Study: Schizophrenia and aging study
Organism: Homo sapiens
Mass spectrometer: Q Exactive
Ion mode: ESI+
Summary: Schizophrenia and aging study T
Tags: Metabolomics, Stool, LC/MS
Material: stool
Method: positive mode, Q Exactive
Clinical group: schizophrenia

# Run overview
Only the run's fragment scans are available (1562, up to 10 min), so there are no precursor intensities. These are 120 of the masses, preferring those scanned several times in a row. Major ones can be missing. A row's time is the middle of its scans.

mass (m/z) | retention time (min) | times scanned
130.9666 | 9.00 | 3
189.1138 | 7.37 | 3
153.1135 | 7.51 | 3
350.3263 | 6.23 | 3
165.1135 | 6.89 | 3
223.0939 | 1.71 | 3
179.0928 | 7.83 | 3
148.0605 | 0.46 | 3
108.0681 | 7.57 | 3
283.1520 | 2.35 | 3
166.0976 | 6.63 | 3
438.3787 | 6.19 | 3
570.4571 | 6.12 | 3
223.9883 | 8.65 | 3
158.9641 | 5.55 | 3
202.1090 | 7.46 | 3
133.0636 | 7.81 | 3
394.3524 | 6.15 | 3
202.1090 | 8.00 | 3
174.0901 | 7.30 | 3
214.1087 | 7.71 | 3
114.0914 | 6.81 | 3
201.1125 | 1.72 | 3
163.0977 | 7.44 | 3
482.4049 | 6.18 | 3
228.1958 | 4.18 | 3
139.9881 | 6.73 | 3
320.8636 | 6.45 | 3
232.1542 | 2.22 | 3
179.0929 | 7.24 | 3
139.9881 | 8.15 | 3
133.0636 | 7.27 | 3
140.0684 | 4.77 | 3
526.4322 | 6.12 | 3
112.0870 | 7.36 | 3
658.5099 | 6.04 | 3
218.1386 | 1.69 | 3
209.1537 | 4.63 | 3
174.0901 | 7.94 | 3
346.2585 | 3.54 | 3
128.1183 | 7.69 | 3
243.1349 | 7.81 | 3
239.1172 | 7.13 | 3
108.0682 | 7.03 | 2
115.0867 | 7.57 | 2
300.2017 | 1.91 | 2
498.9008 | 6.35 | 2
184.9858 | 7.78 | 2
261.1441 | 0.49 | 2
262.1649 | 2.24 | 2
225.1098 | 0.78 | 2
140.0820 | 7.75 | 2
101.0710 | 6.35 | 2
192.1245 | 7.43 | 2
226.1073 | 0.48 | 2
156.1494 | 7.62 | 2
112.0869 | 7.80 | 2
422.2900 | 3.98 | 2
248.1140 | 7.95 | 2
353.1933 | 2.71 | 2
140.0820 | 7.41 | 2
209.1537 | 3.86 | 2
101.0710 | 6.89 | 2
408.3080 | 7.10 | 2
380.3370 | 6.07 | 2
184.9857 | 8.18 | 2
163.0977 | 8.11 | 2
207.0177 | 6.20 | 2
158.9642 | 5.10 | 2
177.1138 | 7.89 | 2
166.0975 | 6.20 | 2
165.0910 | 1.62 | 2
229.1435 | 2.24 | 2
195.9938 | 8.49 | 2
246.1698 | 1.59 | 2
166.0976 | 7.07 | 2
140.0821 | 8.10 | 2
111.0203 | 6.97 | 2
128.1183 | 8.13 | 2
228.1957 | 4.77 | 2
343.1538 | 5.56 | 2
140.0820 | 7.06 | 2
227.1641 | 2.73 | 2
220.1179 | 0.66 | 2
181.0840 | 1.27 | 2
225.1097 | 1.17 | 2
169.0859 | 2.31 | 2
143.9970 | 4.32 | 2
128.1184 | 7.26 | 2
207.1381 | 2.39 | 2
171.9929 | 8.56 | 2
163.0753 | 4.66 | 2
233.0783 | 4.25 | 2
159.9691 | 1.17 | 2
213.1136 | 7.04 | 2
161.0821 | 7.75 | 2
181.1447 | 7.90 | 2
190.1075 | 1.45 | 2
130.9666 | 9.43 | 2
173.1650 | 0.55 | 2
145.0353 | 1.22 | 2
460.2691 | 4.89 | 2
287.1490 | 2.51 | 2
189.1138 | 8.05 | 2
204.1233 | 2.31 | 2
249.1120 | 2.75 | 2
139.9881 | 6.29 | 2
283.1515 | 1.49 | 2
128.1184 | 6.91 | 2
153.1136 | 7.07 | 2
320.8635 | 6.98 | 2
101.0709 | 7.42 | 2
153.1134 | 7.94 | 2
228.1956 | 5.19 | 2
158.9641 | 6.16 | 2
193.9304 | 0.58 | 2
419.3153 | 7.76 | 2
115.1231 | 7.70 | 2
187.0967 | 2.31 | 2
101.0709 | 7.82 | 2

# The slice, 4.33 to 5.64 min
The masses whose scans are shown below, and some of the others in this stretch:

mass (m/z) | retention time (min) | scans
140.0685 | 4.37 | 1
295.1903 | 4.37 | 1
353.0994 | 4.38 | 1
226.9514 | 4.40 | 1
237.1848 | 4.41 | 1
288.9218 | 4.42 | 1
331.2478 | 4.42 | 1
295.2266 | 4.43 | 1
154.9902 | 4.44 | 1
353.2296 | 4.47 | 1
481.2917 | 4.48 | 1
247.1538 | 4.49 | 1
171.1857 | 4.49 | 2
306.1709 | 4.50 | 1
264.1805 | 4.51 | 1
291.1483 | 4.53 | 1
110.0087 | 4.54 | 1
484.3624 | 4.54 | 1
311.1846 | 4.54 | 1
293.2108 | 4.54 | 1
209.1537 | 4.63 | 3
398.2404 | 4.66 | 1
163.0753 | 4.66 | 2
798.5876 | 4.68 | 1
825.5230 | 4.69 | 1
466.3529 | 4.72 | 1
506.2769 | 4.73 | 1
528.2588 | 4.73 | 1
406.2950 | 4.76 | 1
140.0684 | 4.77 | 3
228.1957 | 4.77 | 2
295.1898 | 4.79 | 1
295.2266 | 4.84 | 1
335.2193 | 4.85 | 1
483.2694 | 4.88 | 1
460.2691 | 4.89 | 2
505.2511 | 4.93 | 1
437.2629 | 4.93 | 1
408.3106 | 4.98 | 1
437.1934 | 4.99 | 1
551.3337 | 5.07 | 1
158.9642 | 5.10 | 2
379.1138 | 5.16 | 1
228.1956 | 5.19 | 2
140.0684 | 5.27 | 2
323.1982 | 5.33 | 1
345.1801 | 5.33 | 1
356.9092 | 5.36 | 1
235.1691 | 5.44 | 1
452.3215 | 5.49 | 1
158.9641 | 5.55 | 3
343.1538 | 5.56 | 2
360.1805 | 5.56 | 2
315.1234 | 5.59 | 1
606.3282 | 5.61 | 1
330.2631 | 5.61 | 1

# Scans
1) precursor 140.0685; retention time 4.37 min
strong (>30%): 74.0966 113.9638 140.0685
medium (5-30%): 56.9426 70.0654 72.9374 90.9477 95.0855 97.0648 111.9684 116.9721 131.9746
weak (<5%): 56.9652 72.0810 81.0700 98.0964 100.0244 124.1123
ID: Ion formula probably C5H11NNaO2+. This spectrum alone may not be enough to confirm it. Much of the strong signal is not assigned to this ion.

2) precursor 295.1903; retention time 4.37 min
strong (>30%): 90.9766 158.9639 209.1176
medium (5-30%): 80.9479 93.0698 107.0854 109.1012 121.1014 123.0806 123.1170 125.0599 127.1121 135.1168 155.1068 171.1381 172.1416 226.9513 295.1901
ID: Ion formula probably C17H27O4+. Much of the strong signal is not assigned to this ion.

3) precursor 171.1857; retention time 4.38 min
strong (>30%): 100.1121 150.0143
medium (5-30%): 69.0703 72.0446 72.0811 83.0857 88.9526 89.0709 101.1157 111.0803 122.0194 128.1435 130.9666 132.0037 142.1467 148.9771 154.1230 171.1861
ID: Likely formula C10H22N2 ([M+H]+, ion C10H23N2+).
Annotated peaks:
- 69.0703 C5H9+ loss of C5H14N2
- 72.0811 C4H10N+ loss of C6H13N
- 83.0857 C6H11+ loss of C4H12N2
- 100.1121 C6H14N+ loss of C4H9N
- 128.1435 C8H18N+ loss of C2H5N
- 171.1861 C10H23N2+ (precursor)

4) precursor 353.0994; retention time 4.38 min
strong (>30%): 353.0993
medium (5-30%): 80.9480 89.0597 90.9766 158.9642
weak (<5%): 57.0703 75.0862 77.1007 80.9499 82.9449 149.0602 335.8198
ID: Ion formula C18H18NaO6+; adduct and structure open. This ion alone may not settle the call.

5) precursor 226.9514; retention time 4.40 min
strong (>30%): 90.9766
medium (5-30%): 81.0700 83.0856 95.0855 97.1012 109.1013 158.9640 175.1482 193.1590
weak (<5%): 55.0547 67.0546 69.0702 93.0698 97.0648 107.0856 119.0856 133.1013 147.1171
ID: Reads as salt cluster ion.

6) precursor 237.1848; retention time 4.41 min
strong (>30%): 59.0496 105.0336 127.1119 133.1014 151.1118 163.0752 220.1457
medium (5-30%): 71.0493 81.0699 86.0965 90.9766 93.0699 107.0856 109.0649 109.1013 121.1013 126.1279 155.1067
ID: Low-mass fragments fit 155.1067 C9H15O2+, 151.1118 C10H15O+, 133.1014 C10H13+, 127.1119 C8H15O+, 121.1013 C9H13+, 109.1013 C8H13+, 109.0649 C7H9O+, 107.0856 C8H11+, 93.0699 C7H9+, 86.0965 C5H12N+, 81.0699 C6H9+, 71.0493 C4H7O+, 59.0496 C3H7O+. Commonly read as 86.0965 (leucine or isoleucine immonium), though other structures fit.

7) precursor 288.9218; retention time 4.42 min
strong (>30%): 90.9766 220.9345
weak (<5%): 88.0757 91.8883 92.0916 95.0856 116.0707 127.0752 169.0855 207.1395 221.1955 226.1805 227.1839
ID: Reads as inorganic or metal-containing ion.

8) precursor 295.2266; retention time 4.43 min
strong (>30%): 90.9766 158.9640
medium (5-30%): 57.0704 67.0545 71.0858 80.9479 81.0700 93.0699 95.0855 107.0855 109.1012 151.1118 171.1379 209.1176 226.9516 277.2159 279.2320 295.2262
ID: Likely formula C18H30O3 ([M+H]+, ion C18H31O3+). Much of the strong signal is not assigned to this ion.

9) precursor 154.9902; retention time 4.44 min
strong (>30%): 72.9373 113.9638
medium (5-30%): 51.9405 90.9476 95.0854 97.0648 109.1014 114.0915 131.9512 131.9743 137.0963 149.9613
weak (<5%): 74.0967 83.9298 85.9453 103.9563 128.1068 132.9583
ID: Probably not a sample metabolite as such: iron adduct ion, FeC4H7N2O+.

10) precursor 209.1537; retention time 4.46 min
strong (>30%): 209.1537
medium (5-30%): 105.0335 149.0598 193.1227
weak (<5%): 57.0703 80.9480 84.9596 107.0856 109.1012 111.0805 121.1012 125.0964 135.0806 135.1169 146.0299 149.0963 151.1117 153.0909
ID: Ion formula probably C13H21O2+.
Annotated peaks:
- 57.0703 C4H9+ loss of C9H12O2
- 105.0335 C7H5O+
- 107.0856 C8H11+ loss of C5H10O2
- 109.1012 C8H13+ loss of C5H8O2
- 111.0805 C7H11O+ loss of C6H10O
- 121.1012 C9H13+ loss of C4H8O2
- 125.0964 C8H13O+ loss of C5H8O
- 135.0806 C9H11O+ loss of C4H10O
- 135.1169 C10H15+ loss of C3H6O2
- 149.0963 C10H13O+ loss of C3H8O
- 151.1117 C10H15O+ loss of C3H6O
- 153.0909 C9H13O2+ loss of C4H8
- 193.1227 C12H17O2+ loss of CH4
- 209.1537 C13H21O2+ (precursor)

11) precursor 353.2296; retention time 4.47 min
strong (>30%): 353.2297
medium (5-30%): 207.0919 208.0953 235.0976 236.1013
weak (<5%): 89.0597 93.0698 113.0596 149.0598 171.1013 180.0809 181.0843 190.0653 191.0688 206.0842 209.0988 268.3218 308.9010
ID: Ion formula probably C18H34NaO5+. A better scan would help confirm this.

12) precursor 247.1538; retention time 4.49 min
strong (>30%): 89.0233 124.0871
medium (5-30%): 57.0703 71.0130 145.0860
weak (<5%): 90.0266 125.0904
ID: [M+H]+ of C12H22O5; best candidate, uncertain: dibutyl (s)-malate, CCCCOC(=O)CC(O)C(=O)OCCCC.
Annotated peaks:
- 57.0703 C4H9+ loss of C8H14O5
- 71.0130 C3H3O2+ loss of C9H20O3
- 89.0233 C3H5O3+ loss of C9H18O2
- 145.0860 C7H13O3+ loss of C5H10O2
Ranked candidates for C12H22O5 [M+H]+:
- dibutyl (s)-malate, CCCCOC(=O)CC(O)C(=O)OCCCC 0.67
- none of these 0.33

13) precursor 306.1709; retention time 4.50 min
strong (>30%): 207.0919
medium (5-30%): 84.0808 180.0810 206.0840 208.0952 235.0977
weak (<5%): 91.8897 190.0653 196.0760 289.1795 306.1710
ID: Likely formula C18H19N5 ([M+H]+, ion C18H20N5+).
Annotated peaks:
- 84.0808 C5H10N+
- 180.0810 C13H10N+ loss of C5H10N4
- 190.0653 C14H8N+ loss of C4H12N4
- 207.0919 C14H11N2+ loss of C4H9N3
- 235.0977 C14H11N4+ loss of C4H9N
- 306.1710 C18H20N5+ (precursor)
Ranked candidates for C18H19N5 [M+H]+:
- C=CCN(C)Cc1ccc(-c2ccccc2-c2nn[nH]n2)cc1 (in silico) 0.06
- CC(C)C=NCc1ccc(-c2ccccc2-c2nn[nH]n2)cc1 0.05
- none of these 0.89

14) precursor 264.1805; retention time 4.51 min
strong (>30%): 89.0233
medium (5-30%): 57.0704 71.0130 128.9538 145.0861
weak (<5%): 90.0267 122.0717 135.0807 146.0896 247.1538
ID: Appears at about the same time as scan 12, and together they fit one molecule, C12H22O5, as [M+H]+ there and [M+NH4]+ here. [M+NH4]+ of C12H22O5, probably dibutyl (s)-malate, CCCCOC(=O)CC(O)C(=O)OCCCC.
Annotated peaks:
- 57.0704 C4H9+ (piece *CCCC)
- 71.0130 C3H3O2+
- 89.0233 C3H5O3+ loss of C9H21NO2
- 135.0807 C9H11O+
- 145.0861 C7H13O3+ loss of C5H13NO2
Ranked candidates for C12H22O5 [M+NH4]+:
- dibutyl (s)-malate, CCCCOC(=O)CC(O)C(=O)OCCCC 0.73
- none of these 0.27

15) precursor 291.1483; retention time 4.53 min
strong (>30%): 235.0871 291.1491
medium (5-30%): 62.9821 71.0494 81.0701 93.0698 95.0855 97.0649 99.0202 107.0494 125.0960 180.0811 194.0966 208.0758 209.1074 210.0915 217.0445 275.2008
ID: Mass differences fit C4H8 to 235.0871. Low-mass fragments fit 125.0960 C8H13O+, 107.0494 C7H7O+, 97.0649 C6H9O+, 95.0855 C7H11+, 93.0698 C7H9+, 81.0701 C6H9+, 71.0494 C4H7O+.

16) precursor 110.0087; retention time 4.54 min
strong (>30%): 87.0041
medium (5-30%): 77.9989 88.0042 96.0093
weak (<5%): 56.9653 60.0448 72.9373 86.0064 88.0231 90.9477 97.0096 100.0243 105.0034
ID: Probably not a sample metabolite as such: magnesium adduct ion, MgC3H4NO2+.

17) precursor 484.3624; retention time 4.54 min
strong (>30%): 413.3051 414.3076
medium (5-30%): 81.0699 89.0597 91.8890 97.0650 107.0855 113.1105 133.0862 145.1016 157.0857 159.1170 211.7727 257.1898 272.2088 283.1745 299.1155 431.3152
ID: Likely formula C27H46O6 ([M+NH4]+, ion C27H50NO6+).
Annotated peaks:
- 81.0699 C6H9+
- 97.0650 C6H9O+
- 107.0855 C8H11+
- 145.1016 C11H13+
- 157.0857 C8H13O3+
- 159.1170 C12H15+
- 257.1898 C18H25O+
- 413.3051 C27H41O3+
- 431.3152 C27H43O4+ loss of 2 H2O + NH3
Ranked candidates for C27H46O6 [M+NH4]+:
- CC(CCC(O)C(C)C(=O)O)C1CCC2C3C(O)CC4CC(O)CCC4(C)C3CC(O)C12C 0.17
- CC(CCCC(C)(O)C(=O)O)C1CCC2C3C(O)CC4CC(O)CCC4(C)C3CC(O)C12C 0.09
- CC(CCCC(C)C1CCC2C3C(O)CC4CC(O)C(O)CC4(C)C3CC(O)C12C)C(=O)O 0.05
- CC(CC(O)CC(C)C1CCC2C3C(O)CC4CC(O)CCC4(C)C3CC(O)C12C)C(=O)O 0.04
- CC(CCC(O)C(C)C(=O)O)C1C(O)CC2C3C(O)CC4CC(O)CCC4(C)C3CCC21C 0.03
- none of these 0.62

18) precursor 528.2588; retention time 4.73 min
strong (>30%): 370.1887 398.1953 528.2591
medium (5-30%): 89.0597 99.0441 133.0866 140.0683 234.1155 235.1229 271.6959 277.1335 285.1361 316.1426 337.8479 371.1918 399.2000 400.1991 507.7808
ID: Low-mass fragments fit 99.0441 C5H7O2+, 89.0597 C4H9O2+.

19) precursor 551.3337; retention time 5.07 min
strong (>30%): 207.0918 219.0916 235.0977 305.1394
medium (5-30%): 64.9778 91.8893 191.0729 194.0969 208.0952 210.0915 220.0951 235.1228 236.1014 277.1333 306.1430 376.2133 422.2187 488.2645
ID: Unassigned.

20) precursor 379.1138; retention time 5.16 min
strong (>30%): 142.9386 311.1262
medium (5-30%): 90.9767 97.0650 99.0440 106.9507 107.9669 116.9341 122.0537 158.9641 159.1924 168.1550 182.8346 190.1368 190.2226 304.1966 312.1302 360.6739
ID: Low-mass fragments fit 99.0440 C5H7O2+, 97.0650 C6H9O+.

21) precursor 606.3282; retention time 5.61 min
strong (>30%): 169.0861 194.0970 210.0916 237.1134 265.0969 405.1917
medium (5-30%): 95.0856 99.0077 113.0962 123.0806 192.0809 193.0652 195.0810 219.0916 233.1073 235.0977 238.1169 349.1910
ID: Low-mass fragments fit 169.0861 C9H13O3+, 123.0806 C8H11O+, 113.0962 C7H13O+, 99.0077 C4H3O3+, 95.0856 C7H11+.

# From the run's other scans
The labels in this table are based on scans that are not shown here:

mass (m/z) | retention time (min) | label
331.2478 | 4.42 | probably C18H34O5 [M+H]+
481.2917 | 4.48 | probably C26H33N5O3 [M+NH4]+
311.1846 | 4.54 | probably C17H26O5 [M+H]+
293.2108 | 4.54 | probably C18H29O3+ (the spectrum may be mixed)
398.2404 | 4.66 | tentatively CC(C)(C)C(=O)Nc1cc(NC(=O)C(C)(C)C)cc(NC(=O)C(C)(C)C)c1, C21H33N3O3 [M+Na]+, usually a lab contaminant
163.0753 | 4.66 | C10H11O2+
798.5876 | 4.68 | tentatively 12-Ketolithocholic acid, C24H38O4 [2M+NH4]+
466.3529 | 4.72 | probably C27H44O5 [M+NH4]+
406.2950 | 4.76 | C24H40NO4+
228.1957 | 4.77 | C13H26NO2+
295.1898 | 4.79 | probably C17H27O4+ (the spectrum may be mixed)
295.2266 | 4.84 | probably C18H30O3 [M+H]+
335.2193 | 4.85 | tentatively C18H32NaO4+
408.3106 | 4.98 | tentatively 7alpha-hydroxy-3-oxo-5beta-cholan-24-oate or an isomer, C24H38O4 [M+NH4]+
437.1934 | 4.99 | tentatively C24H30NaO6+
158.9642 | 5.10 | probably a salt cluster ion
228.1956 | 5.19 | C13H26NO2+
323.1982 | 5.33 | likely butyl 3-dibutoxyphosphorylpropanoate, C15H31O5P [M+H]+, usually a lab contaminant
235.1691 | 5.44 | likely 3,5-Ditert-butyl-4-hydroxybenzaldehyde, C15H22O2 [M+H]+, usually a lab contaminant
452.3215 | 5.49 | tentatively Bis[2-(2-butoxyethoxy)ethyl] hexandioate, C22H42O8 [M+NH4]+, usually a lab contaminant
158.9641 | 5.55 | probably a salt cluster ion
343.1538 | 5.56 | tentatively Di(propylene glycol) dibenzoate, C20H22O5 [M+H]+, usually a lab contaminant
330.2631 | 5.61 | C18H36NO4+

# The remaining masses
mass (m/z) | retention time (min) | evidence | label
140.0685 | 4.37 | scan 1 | tentatively C5H11NNaO2+ (the spectrum may be mixed)
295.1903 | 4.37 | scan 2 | tentatively C17H27O4+ (the spectrum may be mixed)
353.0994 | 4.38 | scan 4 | probably C18H18NaO6+
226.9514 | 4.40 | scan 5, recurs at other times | probably a salt cluster ion (perhaps background, or a peak's tail)
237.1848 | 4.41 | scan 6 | no label
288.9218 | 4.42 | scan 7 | probably an inorganic or metal-containing ion
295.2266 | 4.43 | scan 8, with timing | probably [M+H-2H2O]+ of the molecule that gives 331.2478 (C18H34O5)
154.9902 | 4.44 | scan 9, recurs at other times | probably an iron adduct ion (perhaps background, or a peak's tail)
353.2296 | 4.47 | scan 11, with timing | probably [M+Na]+ of the molecule that gives 331.2478 (C18H34O5)
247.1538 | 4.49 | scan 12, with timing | probably [M+H]+ of the molecule that gives 264.1805 (likely dibutyl (s)-malate), usually a lab contaminant
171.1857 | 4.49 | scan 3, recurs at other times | probably C10H22N2 [M+H]+ (perhaps background, or a peak's tail)
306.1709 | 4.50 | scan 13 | probably C18H19N5 [M+H]+
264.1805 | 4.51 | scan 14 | likely dibutyl (s)-malate, C12H22O5 [M+NH4]+, usually a lab contaminant
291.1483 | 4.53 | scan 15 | no label
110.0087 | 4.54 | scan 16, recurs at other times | probably a magnesium adduct ion (perhaps background, or a peak's tail)
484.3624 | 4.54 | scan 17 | probably C27H46O6 [M+NH4]+
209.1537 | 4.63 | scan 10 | tentatively C13H21O2+
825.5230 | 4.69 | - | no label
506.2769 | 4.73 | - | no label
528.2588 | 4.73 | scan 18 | no label
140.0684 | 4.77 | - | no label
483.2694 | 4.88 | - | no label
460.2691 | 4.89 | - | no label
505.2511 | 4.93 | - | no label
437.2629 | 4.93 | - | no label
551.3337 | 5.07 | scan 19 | no label
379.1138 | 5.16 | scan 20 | no label
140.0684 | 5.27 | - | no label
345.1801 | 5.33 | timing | probably [M+Na]+ of the molecule that gives 323.1982 (likely butyl 3-dibutoxyphosphorylpropanoate), usually a lab contaminant
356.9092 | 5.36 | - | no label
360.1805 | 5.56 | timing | probably [M+NH4]+ of the molecule that gives 343.1538 (tentatively Di(propylene glycol) dibenzoate), usually a lab contaminant
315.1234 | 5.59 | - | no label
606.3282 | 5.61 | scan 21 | no label

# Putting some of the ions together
- At 4.42 min, 3 masses probably come from one molecule, C18H34O5: 331.2478 [M+H]+, 353.2296 [M+Na]+ and 295.2266 [M+H-2H2O]+.
- At 4.51 min, 2 masses probably come from one molecule, likely dibutyl (s)-malate (C12H22O5), usually a lab contaminant: 264.1805 [M+NH4]+ and 247.1538 [M+H]+.
- At 5.33 min, 2 masses probably come from one molecule, likely butyl 3-dibutoxyphosphorylpropanoate (C15H31O5P), usually a lab contaminant: 323.1982 [M+H]+ and 345.1801 [M+Na]+.
- At 5.56 min, 2 masses probably come from one molecule, tentatively Di(propylene glycol) dibenzoate (C20H22O5), usually a lab contaminant: 343.1538 [M+H]+ and 360.1805 [M+NH4]+.